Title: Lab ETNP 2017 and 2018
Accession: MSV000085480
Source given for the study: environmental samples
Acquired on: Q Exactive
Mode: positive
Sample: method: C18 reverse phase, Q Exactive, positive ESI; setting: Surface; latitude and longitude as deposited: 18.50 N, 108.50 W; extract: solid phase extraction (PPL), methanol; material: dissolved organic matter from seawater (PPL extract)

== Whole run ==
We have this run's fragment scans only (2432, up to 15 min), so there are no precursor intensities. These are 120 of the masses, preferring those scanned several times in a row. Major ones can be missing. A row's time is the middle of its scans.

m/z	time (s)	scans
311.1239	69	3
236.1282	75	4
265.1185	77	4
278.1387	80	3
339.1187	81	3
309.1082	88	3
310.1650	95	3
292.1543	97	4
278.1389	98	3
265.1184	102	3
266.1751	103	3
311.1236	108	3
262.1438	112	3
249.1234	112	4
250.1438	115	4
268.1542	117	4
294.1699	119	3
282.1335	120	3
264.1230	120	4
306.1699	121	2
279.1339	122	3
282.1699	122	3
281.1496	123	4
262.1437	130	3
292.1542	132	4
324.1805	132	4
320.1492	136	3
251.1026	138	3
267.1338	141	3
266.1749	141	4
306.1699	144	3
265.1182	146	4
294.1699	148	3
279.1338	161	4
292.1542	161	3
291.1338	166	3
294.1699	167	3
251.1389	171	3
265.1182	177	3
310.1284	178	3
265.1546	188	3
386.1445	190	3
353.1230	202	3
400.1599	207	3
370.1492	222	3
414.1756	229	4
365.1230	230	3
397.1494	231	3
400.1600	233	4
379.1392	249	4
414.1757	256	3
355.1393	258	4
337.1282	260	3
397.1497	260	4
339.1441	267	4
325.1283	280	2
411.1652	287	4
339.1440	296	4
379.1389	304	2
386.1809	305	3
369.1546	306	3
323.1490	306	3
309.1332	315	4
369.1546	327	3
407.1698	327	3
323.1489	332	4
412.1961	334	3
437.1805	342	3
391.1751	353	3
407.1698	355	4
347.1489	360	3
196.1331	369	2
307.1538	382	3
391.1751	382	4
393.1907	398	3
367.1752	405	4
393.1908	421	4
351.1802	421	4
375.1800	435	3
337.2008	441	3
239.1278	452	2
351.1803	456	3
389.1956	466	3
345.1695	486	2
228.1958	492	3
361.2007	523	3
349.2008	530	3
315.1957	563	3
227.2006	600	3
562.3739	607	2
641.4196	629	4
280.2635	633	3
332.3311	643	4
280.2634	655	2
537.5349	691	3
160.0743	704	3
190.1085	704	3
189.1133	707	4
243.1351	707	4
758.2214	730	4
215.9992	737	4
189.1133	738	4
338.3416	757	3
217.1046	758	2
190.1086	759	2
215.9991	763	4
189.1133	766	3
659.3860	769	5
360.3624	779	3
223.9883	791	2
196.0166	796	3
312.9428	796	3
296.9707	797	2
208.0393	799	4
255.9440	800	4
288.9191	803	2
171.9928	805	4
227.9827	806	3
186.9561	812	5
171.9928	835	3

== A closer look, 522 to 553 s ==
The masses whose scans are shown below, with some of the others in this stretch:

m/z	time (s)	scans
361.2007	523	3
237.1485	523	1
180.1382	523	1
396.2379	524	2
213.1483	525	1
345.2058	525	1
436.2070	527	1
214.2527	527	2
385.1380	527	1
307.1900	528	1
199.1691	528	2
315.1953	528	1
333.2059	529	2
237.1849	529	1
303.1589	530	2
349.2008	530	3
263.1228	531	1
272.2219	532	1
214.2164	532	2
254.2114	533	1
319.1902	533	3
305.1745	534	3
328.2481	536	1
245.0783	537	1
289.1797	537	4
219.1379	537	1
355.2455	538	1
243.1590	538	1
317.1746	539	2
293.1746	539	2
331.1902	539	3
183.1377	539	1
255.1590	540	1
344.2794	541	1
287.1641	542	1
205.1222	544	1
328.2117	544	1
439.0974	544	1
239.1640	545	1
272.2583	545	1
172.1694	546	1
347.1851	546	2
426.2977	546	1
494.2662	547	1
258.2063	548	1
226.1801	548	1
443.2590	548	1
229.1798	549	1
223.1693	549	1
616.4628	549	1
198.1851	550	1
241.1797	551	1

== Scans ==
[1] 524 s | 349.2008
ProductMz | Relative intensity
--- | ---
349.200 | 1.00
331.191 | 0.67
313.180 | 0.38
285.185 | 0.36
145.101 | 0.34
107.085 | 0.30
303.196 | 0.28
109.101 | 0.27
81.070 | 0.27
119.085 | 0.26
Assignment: Level 3: related to the [M+H]+ ion of 3,8,12,16-tetramethyl-7,18-dioxatricyclo[13.3.0.06,8]octadeca-2,11,15-trien-17-one, CC1=CCCC2(C)OC2CCC(C)=CC2OC(=O)C(C)=C2CC1, with +O2 (+31.9898 Da). That gives C20H28O5 ([M+H]+). Treat the relationship as a lead only.

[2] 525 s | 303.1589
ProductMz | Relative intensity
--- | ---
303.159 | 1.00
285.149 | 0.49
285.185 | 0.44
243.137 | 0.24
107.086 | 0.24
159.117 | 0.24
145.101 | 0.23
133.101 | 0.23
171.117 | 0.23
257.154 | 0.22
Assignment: Fragments: 285.149 C18H21O3+, 243.137 C16H19O2+. Composition C18H23O4+; not identified further. (p = 0.99)

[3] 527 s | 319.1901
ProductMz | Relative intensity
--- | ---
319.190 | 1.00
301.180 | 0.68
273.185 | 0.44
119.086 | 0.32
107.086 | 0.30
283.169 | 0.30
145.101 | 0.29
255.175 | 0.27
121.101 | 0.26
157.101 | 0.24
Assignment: Fragment formulas: 301.180 C19H25O3+, 273.185 C18H25O2+, 119.086 C9H11+, 107.086 C8H11+. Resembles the [M+H]+ spectrum of parthenolide (C=C1C(=O)OC2C1CCC(C)=CCCC1(C)OC21, m/z 249.1485); the precursor differs by +C4H6O. So [M+H]+ of C19H26O4. The formula is firmer than the structure.

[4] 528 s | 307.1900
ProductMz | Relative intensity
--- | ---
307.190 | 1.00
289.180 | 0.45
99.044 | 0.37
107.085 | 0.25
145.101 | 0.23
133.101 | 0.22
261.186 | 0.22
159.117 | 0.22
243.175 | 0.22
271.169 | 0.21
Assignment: Assigned product ions: 289.180 C18H25O3+, 271.169 C18H23O2+, 261.186 C17H25O2+, 243.175 C17H23O+, 159.117 C12H15+, 107.085 C8H11+. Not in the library, but it fragments like parthenolide (C=C1C(=O)OC2C1CCC(C)=CCCC1(C)OC21) offset by +58.0419 = +C3H6O. So [M+H]+ of C18H26O4. The link is tentative.

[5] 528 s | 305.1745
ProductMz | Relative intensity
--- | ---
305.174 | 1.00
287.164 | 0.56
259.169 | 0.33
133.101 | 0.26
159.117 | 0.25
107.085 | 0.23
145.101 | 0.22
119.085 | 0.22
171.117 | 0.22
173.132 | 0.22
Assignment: Fragment formulas: 287.164 C18H23O3+, 259.169 C17H23O2+. Composition C18H25O4+; not identified further. (p = 1.00)

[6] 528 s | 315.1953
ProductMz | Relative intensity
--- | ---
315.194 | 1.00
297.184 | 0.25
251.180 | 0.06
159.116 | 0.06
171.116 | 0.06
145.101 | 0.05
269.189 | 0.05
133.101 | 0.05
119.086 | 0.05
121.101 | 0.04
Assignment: Fragment formulas: 297.184 C20H25O2+, 251.180 C19H23+. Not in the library, but it fragments like 3,8,12,16-tetramethyl-7,18-dioxatricyclo[13.3.0.06,8]octadeca-2,11,15-trien-17-one (CC1=CCCC2(C)OC2CCC(C)=CC2OC(=O)C(C)=C2CC1) offset by -2.0157 = -H2. Ion C20H27O3+, neutral C20H26O3. Treat the relationship as a lead only.

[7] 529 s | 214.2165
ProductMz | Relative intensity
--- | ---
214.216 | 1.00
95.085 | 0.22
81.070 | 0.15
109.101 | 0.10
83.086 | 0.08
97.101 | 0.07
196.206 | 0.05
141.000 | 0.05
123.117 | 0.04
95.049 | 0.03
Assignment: Peaks explained: 109.101 C8H13+, 95.085 C7H11+, 83.086 C6H11+, 81.070 C6H9+. C13H28NO+; most likely C13H27NO as [M+H]+. No structure assigned. (p = 0.98).
Candidates for C13H27NO [M+H]+, with the chance of each:
2-aminotridec-4-en-1-ol, CCCCCCCCC=CCC(N)CO 0.23
13-aminotridecan-2-one, CC(=O)CCCCCCCCCCCN 0.13
11-(oxiran-2-yl)undecan-1-amine, NCCCCCCCCCCCC1CO1 0.08
not listed 0.56

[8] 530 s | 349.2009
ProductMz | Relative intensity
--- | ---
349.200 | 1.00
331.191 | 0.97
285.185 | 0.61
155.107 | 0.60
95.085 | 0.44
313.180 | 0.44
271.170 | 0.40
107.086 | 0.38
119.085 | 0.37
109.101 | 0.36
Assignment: Fragment formulas: 331.191 C20H27O4+, 285.185 C19H25O2+, 155.107 C9H15O2+. C20H29O5+; most likely C20H28O5 as [M+H]+. No structure assigned. (p = 0.83)

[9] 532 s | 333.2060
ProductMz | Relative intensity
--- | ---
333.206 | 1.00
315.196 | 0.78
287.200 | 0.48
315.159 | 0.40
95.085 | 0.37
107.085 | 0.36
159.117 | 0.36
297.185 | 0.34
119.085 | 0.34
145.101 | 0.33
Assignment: Peaks explained: 315.196 C20H27O3+, 287.200 C19H27O2+, 95.085 C7H11+. Composition C20H29O4+; not identified further. (p = 1.00)

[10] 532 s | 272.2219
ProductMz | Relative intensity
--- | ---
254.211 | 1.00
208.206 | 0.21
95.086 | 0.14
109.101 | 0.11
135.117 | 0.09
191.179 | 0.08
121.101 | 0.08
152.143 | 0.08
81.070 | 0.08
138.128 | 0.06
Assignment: Peaks explained: 254.211 C15H28NO2+, 208.206 C14H26N+. C15H30NO3+; most likely C15H29NO3 as [M+H]+. No structure assigned. (p = 0.98).
Candidates for C15H29NO3 [M+H]+, with the chance of each:
15-amino-15-oxopentadecanoic acid, NC(=O)CCCCCCCCCCCCCC(=O)O (in silico) 0.16
not listed 0.84

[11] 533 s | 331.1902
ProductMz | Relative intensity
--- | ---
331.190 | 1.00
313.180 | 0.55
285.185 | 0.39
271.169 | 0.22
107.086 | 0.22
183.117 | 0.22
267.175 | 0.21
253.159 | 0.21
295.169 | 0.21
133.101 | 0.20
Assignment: Fragment formulas: 313.180 C20H25O3+, 285.185 C19H25O2+, 271.169 C18H23O2+, 267.175 C19H23O+, 183.117 C14H15+, 107.086 C8H11+. Composition C20H27O4+; not identified further. (p = 1.00)

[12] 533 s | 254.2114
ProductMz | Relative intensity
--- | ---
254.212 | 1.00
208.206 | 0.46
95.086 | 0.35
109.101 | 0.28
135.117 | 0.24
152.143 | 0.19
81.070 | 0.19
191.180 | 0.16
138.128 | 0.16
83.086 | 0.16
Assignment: Appears at about the same time as scan 10, and together they fit one molecule, C15H29NO3, as [M+H]+ there and [M+H-H2O]+ here. So this ion is probably C15H28NO2+.

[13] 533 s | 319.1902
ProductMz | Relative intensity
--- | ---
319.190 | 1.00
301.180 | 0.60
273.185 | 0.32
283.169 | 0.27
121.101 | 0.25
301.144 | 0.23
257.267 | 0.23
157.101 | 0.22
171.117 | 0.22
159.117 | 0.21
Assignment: Fragment formulas: 301.180 C19H25O3+, 273.185 C18H25O2+. Composition C19H27O4+; not identified further. (p = 0.99)

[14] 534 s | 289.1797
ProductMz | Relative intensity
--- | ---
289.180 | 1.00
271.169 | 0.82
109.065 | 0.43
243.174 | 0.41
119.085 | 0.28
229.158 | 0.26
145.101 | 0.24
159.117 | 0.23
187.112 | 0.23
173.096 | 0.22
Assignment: Fragment formulas: 271.169 C18H23O2+, 109.065 C7H9O+. Composition C18H25O3+; not identified further. (p = 0.99)

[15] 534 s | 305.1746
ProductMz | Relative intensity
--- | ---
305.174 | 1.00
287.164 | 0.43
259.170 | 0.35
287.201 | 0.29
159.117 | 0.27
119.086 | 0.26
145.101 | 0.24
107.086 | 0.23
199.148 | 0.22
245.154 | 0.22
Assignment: Fragments: 287.164 C18H23O3+, 259.170 C17H23O2+, 159.117 C12H15+, 119.086 C9H11+. Composition C18H25O4+; not identified further. (p = 1.00)

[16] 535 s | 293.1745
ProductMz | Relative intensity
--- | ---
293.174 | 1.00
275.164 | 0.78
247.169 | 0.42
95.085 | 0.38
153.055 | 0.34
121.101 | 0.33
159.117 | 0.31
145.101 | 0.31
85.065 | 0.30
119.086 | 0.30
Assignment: Fragment formulas: 275.164 C17H23O3+, 247.169 C16H23O2+. Level 3: related to the [M+H]+ ion of parthenolide, C=C1C(=O)OC2C1CCC(C)=CCCC1(C)OC21, with +C2H4O (+44.0262 Da). Ion C17H25O4+, neutral C17H24O4. The scaffold is a hypothesis.

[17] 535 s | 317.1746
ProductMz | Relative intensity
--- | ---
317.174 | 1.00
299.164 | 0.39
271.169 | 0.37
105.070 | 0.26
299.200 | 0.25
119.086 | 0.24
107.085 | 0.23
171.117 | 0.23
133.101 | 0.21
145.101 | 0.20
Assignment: Assigned ions: 299.164 C19H23O3+, 271.169 C18H23O2+, 171.117 C13H15+, 119.086 C9H11+, 107.085 C8H11+, 105.070 C8H9+. Composition C19H25O4+; not identified further. (p = 1.00)

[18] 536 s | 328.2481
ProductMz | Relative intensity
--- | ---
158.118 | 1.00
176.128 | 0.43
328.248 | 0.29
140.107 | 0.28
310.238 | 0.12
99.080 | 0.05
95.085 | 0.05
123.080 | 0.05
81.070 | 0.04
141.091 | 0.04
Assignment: Fragments: 176.128 C8H18NO3+, 158.118 C8H16NO2+, 140.107 C8H14NO+. C18H33NO4, [M+H]+: CC(C)CC1NC(=O)CCCCCCCC(C)OC(=O)CC1O or an isomer (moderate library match).

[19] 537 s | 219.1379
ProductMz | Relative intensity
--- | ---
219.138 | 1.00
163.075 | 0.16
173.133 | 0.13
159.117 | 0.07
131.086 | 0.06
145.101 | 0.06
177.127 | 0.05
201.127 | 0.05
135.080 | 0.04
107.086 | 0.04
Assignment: Assigned ions: 173.133 C13H17+, 163.075 C10H11O2+, 159.117 C12H15+. Composition C14H19O2+; not identified further. (p = 1.00)

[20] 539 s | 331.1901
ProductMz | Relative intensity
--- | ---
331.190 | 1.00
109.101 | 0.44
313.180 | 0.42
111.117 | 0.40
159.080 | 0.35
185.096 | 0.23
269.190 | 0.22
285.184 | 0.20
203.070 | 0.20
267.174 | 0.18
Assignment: Fragment formulas: 313.180 C20H25O3+, 111.117 C8H15+, 109.101 C8H13+. Composition C20H27O4+; not identified further. (p = 1.00)

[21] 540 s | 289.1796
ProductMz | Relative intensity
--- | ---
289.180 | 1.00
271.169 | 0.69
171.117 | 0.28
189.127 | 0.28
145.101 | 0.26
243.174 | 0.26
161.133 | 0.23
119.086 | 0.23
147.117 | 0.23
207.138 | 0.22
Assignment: Fragment formulas: 271.169 C18H23O2+, 243.174 C17H23O+, 189.127 C13H17O+, 171.117 C13H15+, 161.133 C12H17+, 119.086 C9H11+. Composition C18H25O3+; not identified further. (p = 1.00)

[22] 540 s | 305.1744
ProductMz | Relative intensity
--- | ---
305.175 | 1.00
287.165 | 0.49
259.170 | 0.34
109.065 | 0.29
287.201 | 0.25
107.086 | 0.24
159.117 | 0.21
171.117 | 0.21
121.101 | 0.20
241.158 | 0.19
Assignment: Fragment formulas: 287.165 C18H23O3+, 259.170 C17H23O2+, 109.065 C7H9O+. Composition C18H25O4+; not identified further. (p = 1.00)

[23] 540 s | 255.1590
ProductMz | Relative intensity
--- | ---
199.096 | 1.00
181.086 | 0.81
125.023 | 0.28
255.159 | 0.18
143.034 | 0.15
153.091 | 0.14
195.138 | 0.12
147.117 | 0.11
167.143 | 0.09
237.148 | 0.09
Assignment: Fragments: 199.096 C10H15O4+, 181.086 C10H13O3+, 125.023 C6H5O3+. Composition C14H23O4+; not identified further. (p = 0.99)

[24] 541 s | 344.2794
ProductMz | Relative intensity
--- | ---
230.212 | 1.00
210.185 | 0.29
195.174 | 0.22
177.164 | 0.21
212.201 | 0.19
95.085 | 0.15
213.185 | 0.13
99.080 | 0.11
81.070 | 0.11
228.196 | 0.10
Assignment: Fragments: 230.212 C13H28NO2+, 210.185 C13H24NO+, 195.174 C13H23O+. Composition C19H38NO4+; not identified further. (p = 0.96)

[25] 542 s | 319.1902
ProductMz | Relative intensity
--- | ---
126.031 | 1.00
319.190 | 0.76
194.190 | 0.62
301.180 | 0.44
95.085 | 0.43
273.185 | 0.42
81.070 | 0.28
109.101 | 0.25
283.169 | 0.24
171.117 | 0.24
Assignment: Composition C19H27O4+; not identified further. (p = 1.00)

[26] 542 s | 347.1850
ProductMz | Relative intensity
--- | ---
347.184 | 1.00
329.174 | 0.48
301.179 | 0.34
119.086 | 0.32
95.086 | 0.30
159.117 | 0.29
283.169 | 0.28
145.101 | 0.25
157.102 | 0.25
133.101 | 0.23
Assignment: Fragment formulas: 329.174 C20H25O4+, 301.179 C19H25O3+, 283.169 C19H23O2+, 159.117 C12H15+, 119.086 C9H11+, 95.086 C7H11+. Composition C20H27O5+; not identified further. (p = 1.00)

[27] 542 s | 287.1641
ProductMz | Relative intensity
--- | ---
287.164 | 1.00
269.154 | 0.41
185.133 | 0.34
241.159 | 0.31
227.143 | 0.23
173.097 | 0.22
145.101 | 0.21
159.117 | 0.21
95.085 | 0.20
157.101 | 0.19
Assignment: Peaks explained: 269.154 C18H21O2+, 241.159 C17H21O+, 185.133 C14H17+. Composition C18H23O3+; not identified further. (p = 1.00)

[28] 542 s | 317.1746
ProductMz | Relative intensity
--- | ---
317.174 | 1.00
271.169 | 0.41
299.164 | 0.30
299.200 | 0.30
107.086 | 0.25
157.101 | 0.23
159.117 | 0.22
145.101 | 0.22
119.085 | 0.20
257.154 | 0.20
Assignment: Peaks explained: 299.164 C19H23O3+, 271.169 C18H23O2+, 107.086 C8H11+. Composition C19H25O4+; not identified further. (p = 1.00)

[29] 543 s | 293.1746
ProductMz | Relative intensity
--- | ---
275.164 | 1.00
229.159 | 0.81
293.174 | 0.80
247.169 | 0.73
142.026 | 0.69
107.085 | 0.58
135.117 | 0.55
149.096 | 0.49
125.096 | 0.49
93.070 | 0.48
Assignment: Composition C17H25O4+; not identified further. (p = 1.00)

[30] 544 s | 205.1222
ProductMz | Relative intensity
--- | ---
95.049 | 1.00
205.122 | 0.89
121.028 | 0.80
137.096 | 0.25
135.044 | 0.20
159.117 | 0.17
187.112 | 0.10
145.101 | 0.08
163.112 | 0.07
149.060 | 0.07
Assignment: Peaks explained: 137.096 C9H13O+, 121.028 C7H5O2+, 95.049 C6H7O+. Composition C13H17O2+; not identified further. (p = 1.00)

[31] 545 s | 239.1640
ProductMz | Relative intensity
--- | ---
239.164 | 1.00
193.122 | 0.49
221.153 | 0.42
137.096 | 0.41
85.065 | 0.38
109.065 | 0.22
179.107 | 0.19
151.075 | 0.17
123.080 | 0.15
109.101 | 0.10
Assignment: Assigned product ions: 221.153 C14H21O2+, 193.122 C12H17O2+. C14H23O3+; most likely C14H22O3 as [M+H]+. No structure assigned. (p = 0.97)

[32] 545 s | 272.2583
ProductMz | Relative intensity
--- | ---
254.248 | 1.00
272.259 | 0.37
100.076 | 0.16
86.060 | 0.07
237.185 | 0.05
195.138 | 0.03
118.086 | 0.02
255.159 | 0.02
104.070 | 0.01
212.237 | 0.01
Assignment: Fragments: 254.248 C16H32NO+, 100.076 C5H10NO+. C16H34NO2+; most likely C16H33NO2 as [M+H]+. No structure assigned. (p = 0.80).
Candidates for C16H33NO2 [M+H]+, with the chance of each:
CCCCCCCCCCCCN1CCOC(O)C1 (in silico) 0.11
not listed 0.89

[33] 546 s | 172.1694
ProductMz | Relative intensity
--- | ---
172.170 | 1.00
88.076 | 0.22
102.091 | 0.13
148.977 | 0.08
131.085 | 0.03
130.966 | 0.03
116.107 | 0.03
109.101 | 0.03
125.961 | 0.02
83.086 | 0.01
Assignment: Assigned ions: 116.107 C6H14NO+, 109.101 C8H13+, 102.091 C5H12NO+, 88.076 C4H10NO+. C10H22NO+; most likely C10H21NO as [M+H]+. No structure assigned. (p = 0.98).
Candidates for C10H21NO [M+H]+, with the chance of each:
Decanamide, CCCCCCCCCC(N)=O 0.12
N,N-Dimethyloctanamide, CCCCCCCC(=O)N(C)C 0.07
not listed 0.81

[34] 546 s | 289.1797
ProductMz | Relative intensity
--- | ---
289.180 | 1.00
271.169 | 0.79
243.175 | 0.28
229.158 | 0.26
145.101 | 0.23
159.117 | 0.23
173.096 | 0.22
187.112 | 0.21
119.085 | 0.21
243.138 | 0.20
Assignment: Peaks explained: 271.169 C18H23O2+, 243.175 C17H23O+. Composition C18H25O3+; not identified further. (p = 0.98)

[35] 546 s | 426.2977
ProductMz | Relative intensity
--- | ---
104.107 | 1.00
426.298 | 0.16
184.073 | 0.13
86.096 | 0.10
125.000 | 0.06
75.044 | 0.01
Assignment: Assigned product ions: 184.073 C5H15NO4P+, 104.107 C5H14NO+, 86.096 C5H12N+. A weak lead: LPC O-12:0, C20H44NO6P, [M+H]+. (p = 0.64)

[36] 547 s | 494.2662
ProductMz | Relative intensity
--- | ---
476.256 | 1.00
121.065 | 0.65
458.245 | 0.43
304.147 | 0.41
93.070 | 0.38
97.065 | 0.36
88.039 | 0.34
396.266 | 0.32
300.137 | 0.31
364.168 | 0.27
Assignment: Precursor loses H2O to 476.256, 2 H2O to 458.245. Fragment formulas: 476.256 C27H39ClNO4+, 458.245 C27H37ClNO3+, 121.065 C8H9O+. Ion formula probably C27H41ClNO5+. (p = 0.56)

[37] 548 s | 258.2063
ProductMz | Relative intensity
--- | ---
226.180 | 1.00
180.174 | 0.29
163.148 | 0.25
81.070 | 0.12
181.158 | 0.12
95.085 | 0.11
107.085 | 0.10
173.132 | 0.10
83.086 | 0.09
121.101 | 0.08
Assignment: Assigned ions: 226.180 C13H24NO2+, 181.158 C12H21O+, 180.174 C12H22N+, 163.148 C12H19+, 95.085 C7H11+, 81.070 C6H9+. Composition C14H28NO3+; not identified further. (p = 1.00) Likely class: Fatty Acyls.

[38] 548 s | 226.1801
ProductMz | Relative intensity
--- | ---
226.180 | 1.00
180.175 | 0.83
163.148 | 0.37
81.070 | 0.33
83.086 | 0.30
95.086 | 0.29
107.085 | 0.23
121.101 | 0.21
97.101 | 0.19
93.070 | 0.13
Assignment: Fragments: 180.175 C12H22N+, 163.148 C12H19+. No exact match. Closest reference: Brassylic acid, O=C(O)CCCCCCCCCCCC(=O)O ([M+H-H2O]+ 227.1642), shifted by -0.9840 (+HN -O). Ion formula C13H24NO2+. Most simply O replaced by NH (such as acid to amide), position undetermined. The scaffold is a hypothesis.

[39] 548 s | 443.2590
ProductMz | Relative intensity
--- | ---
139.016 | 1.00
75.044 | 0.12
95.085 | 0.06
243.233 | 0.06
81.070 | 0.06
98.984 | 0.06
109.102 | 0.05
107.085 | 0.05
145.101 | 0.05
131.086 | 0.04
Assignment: Fragments with one fitting formula: 109.102 C8H13+, 107.085 C8H11+, 95.085 C7H11+, 81.070 C6H9+, 75.044 C3H7O2+.

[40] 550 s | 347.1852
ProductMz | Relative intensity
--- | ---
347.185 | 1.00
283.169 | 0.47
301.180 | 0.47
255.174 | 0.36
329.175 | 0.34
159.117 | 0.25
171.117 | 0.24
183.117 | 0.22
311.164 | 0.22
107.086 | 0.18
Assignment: Assigned ions: 329.175 C20H25O4+, 301.180 C19H25O3+, 283.169 C19H23O2+, 255.174 C18H23O+. C20H27O5+; most likely C20H26O5 as [M+H]+. No structure assigned. (p = 0.87)

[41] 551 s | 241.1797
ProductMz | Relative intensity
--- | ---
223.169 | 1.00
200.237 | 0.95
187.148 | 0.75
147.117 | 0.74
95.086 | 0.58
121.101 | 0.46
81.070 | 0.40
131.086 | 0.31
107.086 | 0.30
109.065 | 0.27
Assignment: Precursor loses H2O to 223.169, 3 H2O to 187.148. Fragment formulas: 223.169 C14H23O2+, 187.148 C14H19+. A weak lead: FA 14:2;O, C14H24O3, [M+H]+. (p = 0.51)

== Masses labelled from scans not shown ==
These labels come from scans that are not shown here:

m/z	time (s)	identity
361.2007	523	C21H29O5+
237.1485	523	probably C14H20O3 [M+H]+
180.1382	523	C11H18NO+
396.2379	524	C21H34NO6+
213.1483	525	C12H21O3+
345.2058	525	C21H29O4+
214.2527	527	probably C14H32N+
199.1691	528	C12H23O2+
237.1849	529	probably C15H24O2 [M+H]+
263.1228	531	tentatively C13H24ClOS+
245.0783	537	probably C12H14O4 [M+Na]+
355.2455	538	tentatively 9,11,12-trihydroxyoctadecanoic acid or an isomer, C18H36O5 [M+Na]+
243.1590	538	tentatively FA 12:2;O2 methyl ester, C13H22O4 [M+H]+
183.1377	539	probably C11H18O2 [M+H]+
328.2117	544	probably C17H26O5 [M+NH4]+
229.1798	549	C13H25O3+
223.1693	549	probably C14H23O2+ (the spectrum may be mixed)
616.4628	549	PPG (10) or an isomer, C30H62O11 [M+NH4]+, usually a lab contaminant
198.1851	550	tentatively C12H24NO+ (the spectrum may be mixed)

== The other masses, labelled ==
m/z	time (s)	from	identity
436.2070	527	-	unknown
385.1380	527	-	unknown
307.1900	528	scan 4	probably C18H26O4 [M+H]+
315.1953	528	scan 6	C20H27O3+
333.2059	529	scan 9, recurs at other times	C20H29O4+ (perhaps background, or a peak's tail)
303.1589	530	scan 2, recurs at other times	C18H23O4+ (perhaps background, or a peak's tail)
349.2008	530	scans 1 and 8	probably C20H28O5 [M+H]+
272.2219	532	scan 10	probably C15H29NO3 [M+H]+
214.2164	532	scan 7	probably C13H27NO [M+H]+
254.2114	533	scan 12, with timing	probably [M+H-H2O]+ of the molecule that gives 272.2219 (C15H29NO3)
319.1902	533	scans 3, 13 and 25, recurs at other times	probably C19H26O4 [M+H]+ (perhaps background, or a peak's tail)
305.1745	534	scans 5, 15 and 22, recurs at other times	C18H25O4+ (perhaps background, or a peak's tail)
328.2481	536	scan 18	tentatively CC(C)CC1NC(=O)CCCCCCCC(C)OC(=O)CC1O or an isomer, C18H33NO4 [M+H]+
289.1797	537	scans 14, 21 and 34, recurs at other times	C18H25O3+ (perhaps background, or a peak's tail)
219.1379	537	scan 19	C14H19O2+
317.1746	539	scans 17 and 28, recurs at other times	C19H25O4+ (perhaps background, or a peak's tail)
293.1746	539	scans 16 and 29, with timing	probably [M+H-H2O]+ of the molecule that gives 328.2117 (C17H26O5)
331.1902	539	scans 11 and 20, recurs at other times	C20H27O4+ (perhaps background, or a peak's tail)
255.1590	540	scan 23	C14H23O4+
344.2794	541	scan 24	C19H38NO4+
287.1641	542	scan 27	C18H23O3+
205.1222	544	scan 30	C13H17O2+
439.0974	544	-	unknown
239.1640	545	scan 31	probably C14H22O3 [M+H]+
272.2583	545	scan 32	probably C16H33NO2 [M+H]+
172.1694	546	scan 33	probably C10H21NO [M+H]+
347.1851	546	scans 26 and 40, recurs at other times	probably C20H26O5 [M+H]+ (perhaps background, or a peak's tail)
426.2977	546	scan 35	tentatively LPC O-12:0, C20H44NO6P [M+H]+, often an added standard
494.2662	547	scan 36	tentatively C27H41ClNO5+
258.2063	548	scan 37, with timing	probably [M+NH4]+ of the molecule that gives 241.1797 (tentatively FA 14:2;O)
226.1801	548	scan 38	C13H24NO2+
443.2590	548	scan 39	unknown
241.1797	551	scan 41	tentatively FA 14:2;O, C14H24O3 [M+H]+

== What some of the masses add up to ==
- At 532 s, 2 masses probably come from one molecule, C15H29NO3: 272.2219 [M+H]+ and 254.2114 [M+H-H2O]+.
- At 544 s, 2 masses probably come from one molecule, C17H26O5: 328.2117 [M+NH4]+ and 293.1746 [M+H-H2O]+.
- At 551 s, 2 masses probably come from one molecule, tentatively FA 14:2;O (C14H24O3): 241.1797 [M+H]+ and 258.2063 [M+NH4]+.